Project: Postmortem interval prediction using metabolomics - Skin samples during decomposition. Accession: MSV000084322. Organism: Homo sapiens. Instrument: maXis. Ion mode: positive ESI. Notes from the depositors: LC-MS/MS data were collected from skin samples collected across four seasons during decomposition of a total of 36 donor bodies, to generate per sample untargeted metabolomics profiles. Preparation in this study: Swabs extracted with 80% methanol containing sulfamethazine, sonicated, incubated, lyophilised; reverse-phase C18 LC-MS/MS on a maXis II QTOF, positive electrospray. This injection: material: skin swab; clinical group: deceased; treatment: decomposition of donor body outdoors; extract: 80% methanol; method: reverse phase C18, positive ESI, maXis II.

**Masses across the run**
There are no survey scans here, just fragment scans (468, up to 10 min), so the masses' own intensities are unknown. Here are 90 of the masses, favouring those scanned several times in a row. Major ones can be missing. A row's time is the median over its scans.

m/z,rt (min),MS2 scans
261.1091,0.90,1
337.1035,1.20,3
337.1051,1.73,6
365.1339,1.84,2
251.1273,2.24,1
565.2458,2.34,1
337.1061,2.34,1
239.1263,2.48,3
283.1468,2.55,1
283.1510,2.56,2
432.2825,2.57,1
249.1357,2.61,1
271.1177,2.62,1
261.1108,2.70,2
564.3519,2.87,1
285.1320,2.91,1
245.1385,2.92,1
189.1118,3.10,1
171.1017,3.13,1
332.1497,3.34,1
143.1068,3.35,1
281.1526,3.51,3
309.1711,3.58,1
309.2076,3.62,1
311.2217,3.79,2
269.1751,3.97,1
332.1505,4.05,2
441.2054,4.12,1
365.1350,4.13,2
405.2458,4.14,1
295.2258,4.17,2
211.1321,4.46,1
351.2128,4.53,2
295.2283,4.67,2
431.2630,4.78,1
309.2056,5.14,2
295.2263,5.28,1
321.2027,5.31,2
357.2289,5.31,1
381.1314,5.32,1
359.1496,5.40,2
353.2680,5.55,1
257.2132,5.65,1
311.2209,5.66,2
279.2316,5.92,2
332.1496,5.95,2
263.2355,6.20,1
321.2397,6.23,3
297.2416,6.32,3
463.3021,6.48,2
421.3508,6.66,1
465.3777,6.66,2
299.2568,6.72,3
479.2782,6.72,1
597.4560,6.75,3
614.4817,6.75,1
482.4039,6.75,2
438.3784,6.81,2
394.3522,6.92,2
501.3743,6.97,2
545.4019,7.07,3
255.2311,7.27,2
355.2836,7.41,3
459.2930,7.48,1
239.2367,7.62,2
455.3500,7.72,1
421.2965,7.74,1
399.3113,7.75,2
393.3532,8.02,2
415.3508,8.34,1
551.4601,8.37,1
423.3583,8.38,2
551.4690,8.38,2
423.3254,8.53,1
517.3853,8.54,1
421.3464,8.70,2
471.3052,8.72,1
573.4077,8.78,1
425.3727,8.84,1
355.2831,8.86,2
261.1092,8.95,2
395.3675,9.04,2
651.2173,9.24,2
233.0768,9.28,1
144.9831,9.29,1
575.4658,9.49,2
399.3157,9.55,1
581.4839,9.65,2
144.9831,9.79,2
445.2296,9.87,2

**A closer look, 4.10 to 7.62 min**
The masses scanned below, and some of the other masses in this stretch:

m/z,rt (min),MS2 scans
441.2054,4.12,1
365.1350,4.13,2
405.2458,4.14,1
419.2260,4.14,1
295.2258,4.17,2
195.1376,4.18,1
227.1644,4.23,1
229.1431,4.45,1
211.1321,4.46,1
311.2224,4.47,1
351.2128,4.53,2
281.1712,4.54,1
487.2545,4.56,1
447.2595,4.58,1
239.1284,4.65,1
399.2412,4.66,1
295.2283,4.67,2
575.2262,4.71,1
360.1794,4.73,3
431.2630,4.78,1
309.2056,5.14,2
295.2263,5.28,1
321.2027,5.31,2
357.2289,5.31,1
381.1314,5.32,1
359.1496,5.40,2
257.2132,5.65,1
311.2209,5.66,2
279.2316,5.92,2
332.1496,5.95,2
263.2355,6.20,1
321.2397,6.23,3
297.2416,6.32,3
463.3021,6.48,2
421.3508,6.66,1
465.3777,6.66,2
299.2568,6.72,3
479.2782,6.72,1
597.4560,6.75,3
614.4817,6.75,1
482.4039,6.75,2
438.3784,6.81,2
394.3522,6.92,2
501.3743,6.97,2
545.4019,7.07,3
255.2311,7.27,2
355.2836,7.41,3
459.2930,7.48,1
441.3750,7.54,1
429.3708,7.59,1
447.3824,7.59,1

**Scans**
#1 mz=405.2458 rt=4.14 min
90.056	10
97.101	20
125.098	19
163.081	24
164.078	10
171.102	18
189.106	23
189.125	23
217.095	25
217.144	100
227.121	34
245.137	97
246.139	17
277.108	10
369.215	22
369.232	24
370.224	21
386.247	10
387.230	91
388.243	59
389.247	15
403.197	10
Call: The ion is C20H37O8+. A better scan would help confirm this.

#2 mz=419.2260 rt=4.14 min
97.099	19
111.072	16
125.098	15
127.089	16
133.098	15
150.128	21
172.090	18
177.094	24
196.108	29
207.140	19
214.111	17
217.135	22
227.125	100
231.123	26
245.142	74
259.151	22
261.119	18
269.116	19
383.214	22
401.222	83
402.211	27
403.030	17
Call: Ion formula probably C20H35O9+. A better scan would help confirm this. Some main peaks are unassigned, so the spectrum may be mixed.

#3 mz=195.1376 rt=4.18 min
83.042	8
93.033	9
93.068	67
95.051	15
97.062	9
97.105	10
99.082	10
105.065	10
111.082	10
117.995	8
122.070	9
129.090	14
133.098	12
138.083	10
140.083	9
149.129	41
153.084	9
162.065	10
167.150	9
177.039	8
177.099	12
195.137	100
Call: The ion is C12H19O2+.

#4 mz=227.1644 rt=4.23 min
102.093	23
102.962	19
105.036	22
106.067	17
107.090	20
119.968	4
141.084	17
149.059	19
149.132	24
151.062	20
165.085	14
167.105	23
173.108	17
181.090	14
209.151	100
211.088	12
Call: The ion is C13H23O3+. A better scan would help confirm this. Some main peaks are unassigned, so the spectrum may be mixed.

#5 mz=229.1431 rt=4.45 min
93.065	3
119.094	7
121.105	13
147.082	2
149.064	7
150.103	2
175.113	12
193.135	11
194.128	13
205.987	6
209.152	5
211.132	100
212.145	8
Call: The ion is C12H21O4+. A better scan would help confirm this.
Peaks:
m/z 175.113 C12H15O+ loss of 3 H2O
m/z 211.132 C12H19O3+ loss of H2O

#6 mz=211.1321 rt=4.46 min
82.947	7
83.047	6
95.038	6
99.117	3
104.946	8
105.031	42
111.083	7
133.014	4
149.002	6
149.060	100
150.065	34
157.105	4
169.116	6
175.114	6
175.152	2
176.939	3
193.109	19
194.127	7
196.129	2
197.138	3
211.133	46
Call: The ion is C12H19O3+. A better scan would help confirm this.
Peaks:
m/z 149.060 C9H9O2+
m/z 175.114 C12H15O+ loss of 2 H2O
m/z 211.133 C12H19O3+ precursor

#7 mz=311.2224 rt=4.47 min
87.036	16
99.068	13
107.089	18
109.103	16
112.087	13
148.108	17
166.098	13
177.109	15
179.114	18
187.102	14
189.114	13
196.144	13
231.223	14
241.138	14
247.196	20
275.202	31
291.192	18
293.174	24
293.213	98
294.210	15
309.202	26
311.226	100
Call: Neutral losses: H2O to 293.213, 2 H2O to 275.202. Low-mass fragments fit 109.103 C8H13+.

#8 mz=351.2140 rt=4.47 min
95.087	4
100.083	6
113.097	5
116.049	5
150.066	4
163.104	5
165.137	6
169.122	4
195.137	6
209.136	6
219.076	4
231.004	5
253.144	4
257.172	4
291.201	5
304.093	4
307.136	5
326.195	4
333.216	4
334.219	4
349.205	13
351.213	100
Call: Ion formula probably C20H31O5+. A better scan would help confirm this.

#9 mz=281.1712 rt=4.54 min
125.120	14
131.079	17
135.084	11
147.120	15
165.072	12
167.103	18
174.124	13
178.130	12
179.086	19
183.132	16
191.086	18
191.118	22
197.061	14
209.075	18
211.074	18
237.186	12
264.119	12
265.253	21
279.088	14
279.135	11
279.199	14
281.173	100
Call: Not annotated.

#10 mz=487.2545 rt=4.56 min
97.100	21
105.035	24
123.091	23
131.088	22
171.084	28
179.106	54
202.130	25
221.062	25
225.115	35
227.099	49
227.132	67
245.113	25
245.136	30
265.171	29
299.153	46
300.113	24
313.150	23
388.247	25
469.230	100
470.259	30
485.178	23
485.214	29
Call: Low-mass fragments fit 97.100 C7H13+.

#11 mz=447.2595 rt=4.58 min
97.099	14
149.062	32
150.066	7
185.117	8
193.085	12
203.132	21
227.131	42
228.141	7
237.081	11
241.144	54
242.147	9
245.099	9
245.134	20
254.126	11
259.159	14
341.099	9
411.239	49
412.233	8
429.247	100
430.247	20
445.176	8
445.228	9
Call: Ion formula probably C22H39O9+.
Peaks:
m/z 149.062 C9H9O2+
m/z 185.117 C10H17O3+
m/z 193.085 C11H13O3+
m/z 241.144 C13H21O4+
m/z 245.099 C18H13O+
m/z 245.134 C19H17+
m/z 411.239 C22H35O7+ loss of 2 H2O
m/z 429.247 C22H37O8+ loss of H2O

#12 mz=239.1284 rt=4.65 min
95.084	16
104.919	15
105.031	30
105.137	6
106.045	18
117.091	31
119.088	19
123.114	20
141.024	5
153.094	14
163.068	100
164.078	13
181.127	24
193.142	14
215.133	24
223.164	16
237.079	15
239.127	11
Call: Ion formula probably C13H19O4+. A better scan would help confirm this. Some main peaks are unassigned, so the spectrum may be mixed.

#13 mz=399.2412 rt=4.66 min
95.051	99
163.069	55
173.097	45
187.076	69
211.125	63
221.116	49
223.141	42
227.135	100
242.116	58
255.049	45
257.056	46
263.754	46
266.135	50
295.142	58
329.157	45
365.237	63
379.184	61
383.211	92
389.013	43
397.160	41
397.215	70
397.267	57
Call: Low-mass fragments fit 95.051 C6H7O+.

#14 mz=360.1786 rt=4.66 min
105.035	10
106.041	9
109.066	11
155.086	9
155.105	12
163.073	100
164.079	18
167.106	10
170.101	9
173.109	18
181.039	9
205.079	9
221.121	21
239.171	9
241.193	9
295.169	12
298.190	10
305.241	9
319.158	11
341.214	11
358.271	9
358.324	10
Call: Ion formula probably C20H26NO5+. A better scan would help confirm this. Some main peaks are unassigned, so the spectrum may be mixed.

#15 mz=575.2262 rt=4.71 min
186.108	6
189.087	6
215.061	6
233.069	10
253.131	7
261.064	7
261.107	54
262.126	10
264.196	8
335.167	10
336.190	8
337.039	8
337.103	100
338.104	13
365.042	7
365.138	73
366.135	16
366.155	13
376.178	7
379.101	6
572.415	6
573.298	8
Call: C31H36NaO9+; most likely C31H36O9 as [M+Na]+. No structure assigned. A better scan would help confirm this.
Peaks:
m/z 189.087 C10H14NaO2+
m/z 253.131 C10H21O7+
m/z 261.107 C13H18NaO4+
m/z 337.103 C18H18NaO5+

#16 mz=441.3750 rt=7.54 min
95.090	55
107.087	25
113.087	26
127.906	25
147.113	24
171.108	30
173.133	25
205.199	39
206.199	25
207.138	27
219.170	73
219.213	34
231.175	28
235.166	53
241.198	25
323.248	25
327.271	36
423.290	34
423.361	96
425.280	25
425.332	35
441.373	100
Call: Ion formula probably C30H49O2+. A better scan would help confirm this. Some main peaks are unassigned, so the spectrum may be mixed.

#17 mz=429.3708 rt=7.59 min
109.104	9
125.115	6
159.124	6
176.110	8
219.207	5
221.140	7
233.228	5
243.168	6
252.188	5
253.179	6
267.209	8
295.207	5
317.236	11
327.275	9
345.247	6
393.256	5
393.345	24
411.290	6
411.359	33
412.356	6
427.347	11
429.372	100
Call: Ion formula probably C29H49O2+.

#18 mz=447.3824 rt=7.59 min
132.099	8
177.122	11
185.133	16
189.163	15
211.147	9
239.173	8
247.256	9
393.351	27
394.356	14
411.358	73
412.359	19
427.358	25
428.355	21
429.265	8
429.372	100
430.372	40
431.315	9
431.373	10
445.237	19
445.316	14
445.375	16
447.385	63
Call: Ion formula probably C29H51O3+.
Ranked candidates for C29H50O3 [M+H]+:
CCC(CCC(C)C1CCC2C3CC(=O)C4(O)CC(O)CCC4(C)C3CCC12C)C(C)C 0.10
CCC(CCC(C)C1CCC2C3=CC(O)C4(O)CC(O)CCC4(C)C3CCC21C)C(C)C 0.04
CC(CCC(C)C(C)(C)C)C1CCC2C3CC(=O)C4(O)CC(O)CCC4(C)C3CCC12C 0.03
not listed 0.83
Peaks:
m/z 185.133 C14H17+
m/z 189.163 C14H21+
m/z 211.147 C16H19+
m/z 393.351 C29H45+ loss of 3 H2O
m/z 411.358 C29H47O+ loss of 2 H2O
m/z 429.372 C29H49O2+ loss of H2O
m/z 447.385 C29H51O3+ precursor

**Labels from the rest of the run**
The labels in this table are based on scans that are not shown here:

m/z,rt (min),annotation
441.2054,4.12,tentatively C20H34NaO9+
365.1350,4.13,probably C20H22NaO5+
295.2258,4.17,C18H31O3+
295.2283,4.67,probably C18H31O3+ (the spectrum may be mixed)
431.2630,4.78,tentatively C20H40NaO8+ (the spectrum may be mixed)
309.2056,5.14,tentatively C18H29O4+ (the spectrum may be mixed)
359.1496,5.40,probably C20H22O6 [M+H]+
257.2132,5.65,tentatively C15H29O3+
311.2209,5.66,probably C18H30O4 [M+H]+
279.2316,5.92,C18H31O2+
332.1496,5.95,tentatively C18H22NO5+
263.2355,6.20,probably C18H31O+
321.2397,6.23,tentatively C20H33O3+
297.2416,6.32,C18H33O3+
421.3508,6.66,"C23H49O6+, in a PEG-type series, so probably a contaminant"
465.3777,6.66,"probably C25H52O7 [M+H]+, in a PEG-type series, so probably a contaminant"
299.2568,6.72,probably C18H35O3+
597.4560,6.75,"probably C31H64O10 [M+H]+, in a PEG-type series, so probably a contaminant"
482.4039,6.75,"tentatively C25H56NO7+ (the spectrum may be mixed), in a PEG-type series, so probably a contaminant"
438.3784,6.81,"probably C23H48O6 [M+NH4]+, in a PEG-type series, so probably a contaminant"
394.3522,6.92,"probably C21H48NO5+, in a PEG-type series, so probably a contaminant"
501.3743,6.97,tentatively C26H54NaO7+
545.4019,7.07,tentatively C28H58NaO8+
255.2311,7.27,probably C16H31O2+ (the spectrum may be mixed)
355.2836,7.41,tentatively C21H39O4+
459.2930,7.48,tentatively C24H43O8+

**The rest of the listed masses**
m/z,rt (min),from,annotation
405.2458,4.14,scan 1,probably C20H37O8+
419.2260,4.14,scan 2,tentatively C20H35O9+ (the spectrum may be mixed)
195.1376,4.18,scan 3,probably C12H19O2+
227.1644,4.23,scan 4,probably C13H23O3+ (the spectrum may be mixed)
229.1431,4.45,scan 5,probably C12H21O4+
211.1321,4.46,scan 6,probably C12H19O3+
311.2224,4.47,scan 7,unknown
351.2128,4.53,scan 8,tentatively C20H31O5+
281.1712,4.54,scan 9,unknown
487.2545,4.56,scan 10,unknown
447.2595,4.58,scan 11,tentatively C22H39O9+
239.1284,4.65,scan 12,tentatively C13H19O4+ (the spectrum may be mixed)
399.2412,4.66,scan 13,unknown
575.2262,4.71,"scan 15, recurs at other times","probably C31H36O9 [M+Na]+ (perhaps background, or a peak's tail)"
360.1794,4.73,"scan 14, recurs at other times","tentatively C20H26NO5+ (the spectrum may be mixed) (perhaps background, or a peak's tail)"
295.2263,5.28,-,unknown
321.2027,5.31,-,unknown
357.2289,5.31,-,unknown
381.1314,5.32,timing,probably [M+Na]+ of the molecule that gives 359.1496 (C20H22O6)
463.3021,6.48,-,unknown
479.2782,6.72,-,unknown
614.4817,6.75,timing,"probably [M+NH4]+ of the molecule that gives 597.4560 (C31H64O10), in a PEG-type series, so probably a contaminant"
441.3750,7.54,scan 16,tentatively C30H49O2+ (the spectrum may be mixed)
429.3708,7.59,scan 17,tentatively C29H49O2+
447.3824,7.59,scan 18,tentatively C29H51O3+

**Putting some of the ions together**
- At 5.40 min, 2 masses probably come from one molecule, C20H22O6: 359.1496 [M+H]+ and 381.1314 [M+Na]+.
- At 6.75 min, 2 masses probably come from one molecule, C31H64O10, in a PEG-type series, so probably a contaminant: 597.4560 [M+H]+ and 614.4817 [M+NH4]+.